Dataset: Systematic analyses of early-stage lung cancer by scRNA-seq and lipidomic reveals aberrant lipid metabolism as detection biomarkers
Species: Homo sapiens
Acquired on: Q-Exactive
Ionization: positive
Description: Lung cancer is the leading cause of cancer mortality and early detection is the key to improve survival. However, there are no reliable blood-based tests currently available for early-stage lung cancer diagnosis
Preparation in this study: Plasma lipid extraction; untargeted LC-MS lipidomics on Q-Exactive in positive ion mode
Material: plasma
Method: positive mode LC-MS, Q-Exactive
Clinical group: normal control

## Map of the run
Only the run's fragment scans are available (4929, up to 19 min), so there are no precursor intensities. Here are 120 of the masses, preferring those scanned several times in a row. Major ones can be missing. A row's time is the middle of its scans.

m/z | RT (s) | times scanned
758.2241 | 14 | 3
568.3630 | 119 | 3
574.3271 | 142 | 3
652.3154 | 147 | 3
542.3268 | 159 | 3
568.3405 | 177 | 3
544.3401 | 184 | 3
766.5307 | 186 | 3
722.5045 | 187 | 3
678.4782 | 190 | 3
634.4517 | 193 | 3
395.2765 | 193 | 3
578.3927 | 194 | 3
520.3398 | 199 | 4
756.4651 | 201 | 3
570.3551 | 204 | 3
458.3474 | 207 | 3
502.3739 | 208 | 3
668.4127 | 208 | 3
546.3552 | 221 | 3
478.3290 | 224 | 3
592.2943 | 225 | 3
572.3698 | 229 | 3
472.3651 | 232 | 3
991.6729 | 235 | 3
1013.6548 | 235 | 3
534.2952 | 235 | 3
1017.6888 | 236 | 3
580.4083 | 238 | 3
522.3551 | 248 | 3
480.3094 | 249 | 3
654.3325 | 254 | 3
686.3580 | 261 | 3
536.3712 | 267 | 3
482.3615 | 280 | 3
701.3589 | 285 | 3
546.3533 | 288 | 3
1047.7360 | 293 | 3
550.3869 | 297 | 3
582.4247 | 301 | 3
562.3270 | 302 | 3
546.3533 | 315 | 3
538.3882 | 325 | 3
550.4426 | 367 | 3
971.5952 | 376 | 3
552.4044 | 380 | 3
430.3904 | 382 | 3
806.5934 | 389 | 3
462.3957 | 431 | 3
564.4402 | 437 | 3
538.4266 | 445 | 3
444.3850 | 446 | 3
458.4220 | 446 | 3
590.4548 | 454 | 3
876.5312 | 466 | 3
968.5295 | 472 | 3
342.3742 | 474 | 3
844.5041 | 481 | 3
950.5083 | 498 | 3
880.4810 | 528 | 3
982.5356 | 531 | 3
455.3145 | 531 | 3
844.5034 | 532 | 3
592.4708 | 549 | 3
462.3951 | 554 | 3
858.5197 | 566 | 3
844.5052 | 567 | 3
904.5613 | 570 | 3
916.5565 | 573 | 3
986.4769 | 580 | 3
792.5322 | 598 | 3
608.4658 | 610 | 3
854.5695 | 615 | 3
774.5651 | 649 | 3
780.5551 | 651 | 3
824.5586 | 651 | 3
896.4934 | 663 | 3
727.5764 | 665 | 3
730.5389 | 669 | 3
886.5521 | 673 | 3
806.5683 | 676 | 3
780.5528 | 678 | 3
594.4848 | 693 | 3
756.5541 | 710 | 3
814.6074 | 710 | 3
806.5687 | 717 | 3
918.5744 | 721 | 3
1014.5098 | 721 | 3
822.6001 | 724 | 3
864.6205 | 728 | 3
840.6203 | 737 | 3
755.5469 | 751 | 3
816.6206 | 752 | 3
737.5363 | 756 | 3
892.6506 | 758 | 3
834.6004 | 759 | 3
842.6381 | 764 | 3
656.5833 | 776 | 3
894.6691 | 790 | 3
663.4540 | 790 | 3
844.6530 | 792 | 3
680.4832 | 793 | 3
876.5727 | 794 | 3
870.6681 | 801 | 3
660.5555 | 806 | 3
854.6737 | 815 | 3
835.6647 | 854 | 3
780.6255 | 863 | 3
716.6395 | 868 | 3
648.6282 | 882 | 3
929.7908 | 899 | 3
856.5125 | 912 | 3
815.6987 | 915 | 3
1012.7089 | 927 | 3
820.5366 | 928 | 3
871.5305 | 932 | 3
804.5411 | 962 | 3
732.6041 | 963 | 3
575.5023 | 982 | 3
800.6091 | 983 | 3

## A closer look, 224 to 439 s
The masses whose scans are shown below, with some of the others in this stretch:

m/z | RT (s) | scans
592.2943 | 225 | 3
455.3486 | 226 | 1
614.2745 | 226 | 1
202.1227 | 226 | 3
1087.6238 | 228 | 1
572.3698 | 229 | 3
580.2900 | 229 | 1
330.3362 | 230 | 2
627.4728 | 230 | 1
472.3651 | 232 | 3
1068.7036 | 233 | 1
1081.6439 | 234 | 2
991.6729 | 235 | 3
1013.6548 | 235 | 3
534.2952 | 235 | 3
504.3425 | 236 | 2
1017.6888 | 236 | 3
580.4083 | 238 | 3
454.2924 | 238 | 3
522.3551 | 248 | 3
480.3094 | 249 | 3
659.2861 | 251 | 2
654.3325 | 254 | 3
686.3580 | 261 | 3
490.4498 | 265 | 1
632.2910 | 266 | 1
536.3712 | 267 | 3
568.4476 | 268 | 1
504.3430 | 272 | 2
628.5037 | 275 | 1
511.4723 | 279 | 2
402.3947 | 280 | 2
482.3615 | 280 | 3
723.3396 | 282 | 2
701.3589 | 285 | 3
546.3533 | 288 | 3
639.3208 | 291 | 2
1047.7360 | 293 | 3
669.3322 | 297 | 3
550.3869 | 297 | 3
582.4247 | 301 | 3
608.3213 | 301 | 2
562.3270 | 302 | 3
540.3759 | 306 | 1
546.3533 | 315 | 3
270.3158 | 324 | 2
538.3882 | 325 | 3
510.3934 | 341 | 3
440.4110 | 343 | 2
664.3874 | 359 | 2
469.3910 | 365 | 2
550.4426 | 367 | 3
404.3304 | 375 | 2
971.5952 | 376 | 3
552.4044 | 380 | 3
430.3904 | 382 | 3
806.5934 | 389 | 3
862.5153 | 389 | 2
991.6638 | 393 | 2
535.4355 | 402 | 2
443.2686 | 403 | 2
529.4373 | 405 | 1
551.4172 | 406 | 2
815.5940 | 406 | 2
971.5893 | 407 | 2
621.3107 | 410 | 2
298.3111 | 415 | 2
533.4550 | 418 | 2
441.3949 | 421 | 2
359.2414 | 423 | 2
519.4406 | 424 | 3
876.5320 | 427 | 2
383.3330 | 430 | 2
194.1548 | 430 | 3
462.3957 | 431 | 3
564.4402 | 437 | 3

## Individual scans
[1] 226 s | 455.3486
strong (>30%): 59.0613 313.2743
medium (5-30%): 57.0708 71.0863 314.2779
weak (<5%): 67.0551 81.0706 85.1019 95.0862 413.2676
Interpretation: Ion formula probably C25H47N2O5+. Another ion of the same compound would help confirm this. Estimated probability 0.87.
Peaks: 57.0708 C4H9+ | 59.0613 C2H7N2+ | 71.0863 C5H11+ | 85.1019 C6H13+ | 95.0862 C7H11+ | 313.2743 C19H37O3+

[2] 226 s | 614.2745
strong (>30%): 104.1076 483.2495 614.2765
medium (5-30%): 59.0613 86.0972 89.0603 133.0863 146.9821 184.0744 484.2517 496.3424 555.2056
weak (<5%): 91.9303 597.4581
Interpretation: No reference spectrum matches. No confident formula. Precursor loses C3H9N to 555.2056. Fragments with one fitting formula: 104.1076 C5H14NO+, 89.0603 C4H9O2+, 86.0972 C5H12N+, 59.0613 C2H7N2+. Often a marker: 104.1076 (choline); isomers are possible.

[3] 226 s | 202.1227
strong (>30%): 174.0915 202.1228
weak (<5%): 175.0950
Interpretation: [M+H]+ of C13H15NO; best candidate, uncertain: 6-ethoxy-2,4-dimethylquinoline, CCOc1ccc2nc(C)cc(C)c2c1. Estimated probability 0.67.
Peaks: 174.0915 C11H12NO+ | 202.1228 C13H16NO+ precursor
Structure candidates for C13H15NO [M+H]+, most likely first: 6-ethoxy-2,4-dimethylquinoline, CCOc1ccc2nc(C)cc(C)c2c1 (0.67) | not listed (0.33)

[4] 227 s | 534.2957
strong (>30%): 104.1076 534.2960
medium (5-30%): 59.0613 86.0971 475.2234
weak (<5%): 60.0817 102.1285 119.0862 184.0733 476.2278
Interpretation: Likely the lipid LPC 16:0 (C24H50NO7P, [M+K]+). Estimated probability 0.83.
Peaks: 86.0971 C5H12N+ | 104.1076 C5H14NO+ | 475.2234 C21H41KO7P+ | 534.2960 C24H50KNO7P+ precursor

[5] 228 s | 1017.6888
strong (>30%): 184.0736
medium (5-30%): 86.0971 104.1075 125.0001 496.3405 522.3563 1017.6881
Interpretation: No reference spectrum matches. No confident formula. Fragments with one fitting formula: 104.1075 C5H14NO+, 86.0971 C5H12N+. Often a marker: 104.1075 (choline); isomers are possible.

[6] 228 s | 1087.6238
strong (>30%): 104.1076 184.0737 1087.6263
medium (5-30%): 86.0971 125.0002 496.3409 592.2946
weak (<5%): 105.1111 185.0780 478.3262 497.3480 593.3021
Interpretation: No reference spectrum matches. No confident formula. Fragments with one fitting formula: 104.1076 C5H14NO+, 86.0971 C5H12N+. Often a marker: 104.1076 (choline); isomers are possible.

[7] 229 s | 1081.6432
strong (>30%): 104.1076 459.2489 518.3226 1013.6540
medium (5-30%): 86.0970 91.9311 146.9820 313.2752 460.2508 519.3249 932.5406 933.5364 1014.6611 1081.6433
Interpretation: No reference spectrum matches. No confident formula. Fragments with one fitting formula: 104.1076 C5H14NO+, 86.0970 C5H12N+. Often a marker: 104.1076 (choline); isomers are possible.

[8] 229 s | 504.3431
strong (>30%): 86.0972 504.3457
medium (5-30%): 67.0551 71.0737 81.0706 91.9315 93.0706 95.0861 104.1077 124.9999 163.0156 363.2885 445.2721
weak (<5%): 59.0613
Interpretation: Ion formula probably C26H51NO6P+. Estimated probability 0.84. Likely class: Glycerophospholipids.
Peaks: 67.0551 C5H7+ | 81.0706 C6H9+ | 86.0972 C5H12N+ | 93.0706 C7H9+ | 95.0861 C7H11+ | 104.1077 C5H14NO+ | 124.9999 C2H6O4P+ | 163.0156 C5H8O4P+ | 363.2885 C23H39O3+ | 445.2721 C23H42O6P+ | 504.3457 C26H51NO6P+ precursor

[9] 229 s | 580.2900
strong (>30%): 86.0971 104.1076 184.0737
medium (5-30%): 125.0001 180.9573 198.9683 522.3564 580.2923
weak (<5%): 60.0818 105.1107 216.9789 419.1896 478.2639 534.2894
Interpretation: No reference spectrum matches. Formula candidates: C28H47NNaO8S+, score 0.09. Fragments with one fitting formula: 104.1076 C5H14NO+, 86.0971 C5H12N+. Often a marker: 104.1076 (choline); isomers are possible.

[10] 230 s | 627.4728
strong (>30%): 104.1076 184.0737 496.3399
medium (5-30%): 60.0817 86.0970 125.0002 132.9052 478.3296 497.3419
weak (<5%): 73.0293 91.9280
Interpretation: Ion C31H68N2O8P+, likely [M+NH4]+ of C31H64NO8P; structure open. Estimated probability 0.82. Likely class: Glycerophospholipids.
Peaks: 60.0817 C3H10N+ | 86.0970 C5H12N+ | 104.1076 C5H14NO+ | 496.3399 C24H51NO7P+
Structure candidates for C31H64NO8P [M+NH4]+, most likely first: CCCCCCCCCCCCCCCC(=O)OCC(COP(=O)([O-])OCC[N+](C)(C)C)OC(O)CCCCCC (in silico) (0.07) | CCCCCCCCCCCCCCCC(=O)OCC(COP(=O)([O-])OCC[N+](C)(C)C)OCCCCCCCO (in silico) (0.06) | not listed (0.87)

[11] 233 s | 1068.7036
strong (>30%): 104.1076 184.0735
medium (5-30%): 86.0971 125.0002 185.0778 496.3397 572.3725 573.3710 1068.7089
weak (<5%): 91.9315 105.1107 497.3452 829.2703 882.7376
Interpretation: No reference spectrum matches. No confident formula. Fragments with one fitting formula: 104.1076 C5H14NO+, 86.0971 C5H12N+. Often a marker: 104.1076 (choline); isomers are possible.

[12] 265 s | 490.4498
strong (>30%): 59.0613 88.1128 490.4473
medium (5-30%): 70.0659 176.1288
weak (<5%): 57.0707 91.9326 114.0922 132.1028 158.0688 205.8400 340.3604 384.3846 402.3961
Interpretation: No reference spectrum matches. No confident formula. Fragments with one fitting formula: 88.1128 C5H14N+, 70.0659 C4H8N+, 59.0613 C2H7N2+, 57.0707 C4H9+.

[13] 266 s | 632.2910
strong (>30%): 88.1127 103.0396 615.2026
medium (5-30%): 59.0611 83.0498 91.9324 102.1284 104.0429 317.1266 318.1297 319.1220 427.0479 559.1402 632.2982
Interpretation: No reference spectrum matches. No confident formula. Fragments with one fitting formula: 103.0396 C4H7O3+, 102.1284 C6H16N+, 88.1127 C5H14N+, 59.0611 C2H7N2+.

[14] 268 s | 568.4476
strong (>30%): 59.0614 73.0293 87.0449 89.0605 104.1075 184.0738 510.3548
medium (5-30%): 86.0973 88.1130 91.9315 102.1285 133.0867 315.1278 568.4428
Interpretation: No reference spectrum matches. No confident formula. Fragments with one fitting formula: 104.1075 C5H14NO+, 102.1285 C6H16N+, 89.0605 C4H9O2+, 88.1130 C5H14N+, 87.0449 C4H7O2+, 86.0973 C5H12N+, 73.0293 C3H5O2+, 59.0614 C2H7N2+. Often a marker: 104.1075 (choline), 89.0605 (polyethylene glycol unit); isomers are possible.

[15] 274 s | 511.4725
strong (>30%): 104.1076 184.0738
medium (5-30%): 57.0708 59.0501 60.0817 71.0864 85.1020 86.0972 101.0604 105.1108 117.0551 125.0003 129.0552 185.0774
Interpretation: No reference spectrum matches. No confident formula. Fragments with one fitting formula: 117.0551 C5H9O3+, 104.1076 C5H14NO+, 86.0972 C5H12N+, 85.1020 C6H13+, 71.0864 C5H11+, 60.0817 C3H10N+, 59.0501 C3H7O+, 57.0708 C4H9+. Often a marker: 104.1076 (choline); isomers are possible.

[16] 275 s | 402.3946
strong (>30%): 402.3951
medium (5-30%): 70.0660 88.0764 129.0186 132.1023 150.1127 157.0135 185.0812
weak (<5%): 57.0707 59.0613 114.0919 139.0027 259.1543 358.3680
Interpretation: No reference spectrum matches. No confident formula. Fragments with one fitting formula: 150.1127 C6H16NO3+, 88.0764 C4H10NO+, 70.0660 C4H8N+, 59.0613 C2H7N2+, 57.0707 C4H9+. Often a marker: 70.0660 (proline immonium); isomers are possible.

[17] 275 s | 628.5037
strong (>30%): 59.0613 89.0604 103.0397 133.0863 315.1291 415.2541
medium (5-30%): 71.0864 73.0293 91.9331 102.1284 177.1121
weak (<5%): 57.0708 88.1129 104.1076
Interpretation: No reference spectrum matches. No confident formula. Fragments with one fitting formula: 103.0397 C4H7O3+, 102.1284 C6H16N+, 89.0604 C4H9O2+, 73.0293 C3H5O2+, 71.0864 C5H11+, 59.0613 C2H7N2+. Often a marker: 89.0604 (polyethylene glycol unit); isomers are possible.

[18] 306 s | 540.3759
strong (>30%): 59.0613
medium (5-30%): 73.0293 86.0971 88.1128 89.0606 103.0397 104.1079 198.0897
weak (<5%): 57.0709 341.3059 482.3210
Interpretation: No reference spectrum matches. No confident formula. Fragments with one fitting formula: 104.1079 C5H14NO+, 103.0397 C4H7O3+, 89.0606 C4H9O2+, 88.1128 C5H14N+, 86.0971 C5H12N+, 73.0293 C3H5O2+, 59.0613 C2H7N2+.

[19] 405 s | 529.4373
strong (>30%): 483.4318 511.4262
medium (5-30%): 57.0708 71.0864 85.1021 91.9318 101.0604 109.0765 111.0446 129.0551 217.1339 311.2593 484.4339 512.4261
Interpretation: Ion formula probably C33H57N2O3+. Another ion of the same compound would help confirm this. Estimated probability 0.68.
Peaks: 57.0708 C4H9+ | 71.0864 C5H11+ | 85.1021 C6H13+ | 101.0604 C5H9O2+ | 109.0765 C6H9N2+ | 111.0446 C6H7O2+ | 129.0551 C6H9O3+ | 217.1339 C13H17N2O+ | 311.2593 C19H35O3+ | 483.4318 C32H55N2O+ | 511.4262 C33H55N2O2+

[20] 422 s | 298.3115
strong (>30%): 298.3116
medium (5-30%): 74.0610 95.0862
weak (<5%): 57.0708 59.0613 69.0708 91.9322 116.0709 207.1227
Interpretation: Ion C19H40NO+, likely [M+H]+ of C19H39NO; structure open. Estimated probability 0.75.
Peaks: 57.0708 C4H9+ | 69.0708 C5H9+ | 74.0610 C3H8NO+ | 95.0862 C7H11+ | 298.3116 C19H40NO+ precursor

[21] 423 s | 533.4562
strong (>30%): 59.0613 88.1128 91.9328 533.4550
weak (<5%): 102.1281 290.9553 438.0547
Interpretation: The ion is C32H62NaO4+. Another ion of the same compound would help confirm this. Some main peaks are unassigned, so the spectrum may be mixed.

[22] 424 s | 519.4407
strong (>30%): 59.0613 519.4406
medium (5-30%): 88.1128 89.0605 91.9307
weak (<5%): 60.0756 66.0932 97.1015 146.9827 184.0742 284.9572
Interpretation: Ion formula probably C31H60NaO4+. Another ion of the same compound would help confirm this. Some main peaks are unassigned, so the spectrum may be mixed.

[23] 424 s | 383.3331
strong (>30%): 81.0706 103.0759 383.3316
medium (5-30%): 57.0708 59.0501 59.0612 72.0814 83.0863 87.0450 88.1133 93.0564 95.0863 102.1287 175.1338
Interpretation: Ion formula probably C27H43O+. This spectrum alone may not be enough to confirm it.

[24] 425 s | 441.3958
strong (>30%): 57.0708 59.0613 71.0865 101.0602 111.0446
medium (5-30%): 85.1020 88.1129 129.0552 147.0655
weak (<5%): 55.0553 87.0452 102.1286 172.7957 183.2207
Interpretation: Ion C27H53O4+, likely [M+H]+ of C27H52O4; structure open. Estimated probability 0.90. Likely class: Fatty Acyls.
Peaks: 57.0708 C4H9+ | 71.0865 C5H11+ | 85.1020 C6H13+ | 101.0602 C5H9O2+ | 111.0446 C6H7O2+ | 129.0552 C6H9O3+ | 147.0655 C6H11O4+
Structure candidates for C27H52O4 [M+H]+, most likely first: CCCCCCCCCCCCCOC(=O)CCCCC(=O)OCCCCCCCC (in silico) (0.14) | not listed (0.86)

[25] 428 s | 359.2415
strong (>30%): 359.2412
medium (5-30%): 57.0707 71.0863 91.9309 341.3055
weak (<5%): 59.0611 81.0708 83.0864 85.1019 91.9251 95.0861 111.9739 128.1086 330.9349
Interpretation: The ion is C17H36NaO6+. Another ion of the same compound would help confirm this.

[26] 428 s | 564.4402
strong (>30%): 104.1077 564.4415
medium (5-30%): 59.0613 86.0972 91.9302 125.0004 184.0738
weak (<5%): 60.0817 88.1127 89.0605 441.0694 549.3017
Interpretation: Ion C30H63NO6P+, likely [M+H]+ of C30H62NO6P; structure open. Estimated probability 0.92. Likely class: Glycerophospholipids.
Peaks: 86.0972 C5H12N+ | 88.1127 C5H14N+ | 104.1077 C5H14NO+ | 125.0004 C2H6O4P+ | 564.4415 C30H63NO6P+ precursor

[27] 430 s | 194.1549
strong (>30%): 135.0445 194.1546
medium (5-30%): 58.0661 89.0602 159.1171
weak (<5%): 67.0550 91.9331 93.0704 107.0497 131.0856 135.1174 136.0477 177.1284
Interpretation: Ion C12H20NO+, likely [M+H]+ of C12H19NO; structure open.

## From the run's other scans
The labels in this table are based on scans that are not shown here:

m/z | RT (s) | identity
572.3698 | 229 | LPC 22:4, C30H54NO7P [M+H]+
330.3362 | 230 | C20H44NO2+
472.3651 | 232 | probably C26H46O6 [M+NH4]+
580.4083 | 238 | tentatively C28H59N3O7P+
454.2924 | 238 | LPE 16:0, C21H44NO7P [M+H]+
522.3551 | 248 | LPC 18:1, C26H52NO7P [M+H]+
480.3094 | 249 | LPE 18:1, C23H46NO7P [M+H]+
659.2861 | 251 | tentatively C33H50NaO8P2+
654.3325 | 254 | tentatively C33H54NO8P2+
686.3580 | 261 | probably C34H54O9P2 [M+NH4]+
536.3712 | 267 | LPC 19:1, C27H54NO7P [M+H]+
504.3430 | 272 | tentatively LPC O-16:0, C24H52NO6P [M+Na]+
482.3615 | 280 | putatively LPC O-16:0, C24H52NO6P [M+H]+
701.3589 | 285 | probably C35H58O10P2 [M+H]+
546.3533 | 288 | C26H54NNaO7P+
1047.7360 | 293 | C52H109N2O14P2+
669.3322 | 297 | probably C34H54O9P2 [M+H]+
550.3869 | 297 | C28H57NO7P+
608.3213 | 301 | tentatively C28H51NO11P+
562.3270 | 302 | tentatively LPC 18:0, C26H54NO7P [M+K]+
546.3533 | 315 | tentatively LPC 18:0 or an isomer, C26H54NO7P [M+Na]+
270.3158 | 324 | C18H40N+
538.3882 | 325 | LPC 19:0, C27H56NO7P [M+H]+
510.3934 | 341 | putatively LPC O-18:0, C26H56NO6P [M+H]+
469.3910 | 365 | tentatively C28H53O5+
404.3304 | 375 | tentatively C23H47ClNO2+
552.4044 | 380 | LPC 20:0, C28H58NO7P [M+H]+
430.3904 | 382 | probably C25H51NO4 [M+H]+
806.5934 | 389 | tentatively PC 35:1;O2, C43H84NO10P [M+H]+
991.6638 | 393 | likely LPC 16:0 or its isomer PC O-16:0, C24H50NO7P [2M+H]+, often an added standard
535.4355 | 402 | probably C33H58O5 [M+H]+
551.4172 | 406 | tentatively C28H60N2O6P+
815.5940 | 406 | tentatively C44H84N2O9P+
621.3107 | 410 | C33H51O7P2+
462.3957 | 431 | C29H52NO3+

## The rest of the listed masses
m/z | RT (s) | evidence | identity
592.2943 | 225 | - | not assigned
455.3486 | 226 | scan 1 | tentatively C25H47N2O5+
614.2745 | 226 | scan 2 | not assigned
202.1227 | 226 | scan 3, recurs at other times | tentatively 6-ethoxy-2,4-dimethylquinoline, C13H15NO [M+H]+ (perhaps background, or a peak's tail)
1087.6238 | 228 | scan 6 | not assigned
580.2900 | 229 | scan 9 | not assigned
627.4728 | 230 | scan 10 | probably C31H64NO8P [M+NH4]+
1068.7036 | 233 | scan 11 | not assigned
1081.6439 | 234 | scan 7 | not assigned
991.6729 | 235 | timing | probably [2M+H]+ of the molecule that gives 534.2952 (likely LPC 16:0)
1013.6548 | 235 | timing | probably [2M+Na]+ of the molecule that gives 534.2952 (likely LPC 16:0)
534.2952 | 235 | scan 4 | likely LPC 16:0, C24H50NO7P [M+K]+
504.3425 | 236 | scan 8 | tentatively C26H51NO6P+
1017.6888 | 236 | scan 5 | not assigned
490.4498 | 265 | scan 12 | not assigned
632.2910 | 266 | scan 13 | not assigned
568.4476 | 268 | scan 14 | not assigned
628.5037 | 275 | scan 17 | not assigned
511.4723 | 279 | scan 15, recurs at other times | not assigned (perhaps background, or a peak's tail)
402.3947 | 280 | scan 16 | not assigned
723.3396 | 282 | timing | probably [M+Na]+ of the molecule that gives 701.3589 (C35H58O10P2)
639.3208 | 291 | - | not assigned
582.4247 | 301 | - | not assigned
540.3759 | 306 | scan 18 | not assigned
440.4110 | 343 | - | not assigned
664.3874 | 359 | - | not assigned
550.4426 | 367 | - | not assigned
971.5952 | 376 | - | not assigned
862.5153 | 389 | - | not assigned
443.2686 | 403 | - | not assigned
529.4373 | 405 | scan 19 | tentatively C33H57N2O3+
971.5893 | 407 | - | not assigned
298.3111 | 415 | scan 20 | probably C19H39NO [M+H]+
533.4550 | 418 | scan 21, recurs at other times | probably C32H62NaO4+ (the spectrum may be mixed) (perhaps background, or a peak's tail)
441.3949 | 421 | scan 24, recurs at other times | probably C27H52O4 [M+H]+ (perhaps background, or a peak's tail)
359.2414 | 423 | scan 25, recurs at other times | probably C17H36NaO6+ (perhaps background, or a peak's tail)
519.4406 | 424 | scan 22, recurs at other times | tentatively C31H60NaO4+ (the spectrum may be mixed) (perhaps background, or a peak's tail)
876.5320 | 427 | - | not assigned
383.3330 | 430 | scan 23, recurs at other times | tentatively C27H43O+ (perhaps background, or a peak's tail)
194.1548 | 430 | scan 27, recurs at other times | probably C12H19NO [M+H]+ (perhaps background, or a peak's tail)
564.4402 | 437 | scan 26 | probably C30H62NO6P [M+H]+

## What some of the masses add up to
- At 235 s, 3 masses probably come from one molecule, likely LPC 16:0 (C24H50NO7P): 534.2952 [M+K]+, 991.6729 [2M+H]+ and 1013.6548 [2M+Na]+.
- At 285 s, 2 masses probably come from one molecule, C35H58O10P2: 701.3589 [M+H]+ and 723.3396 [M+Na]+.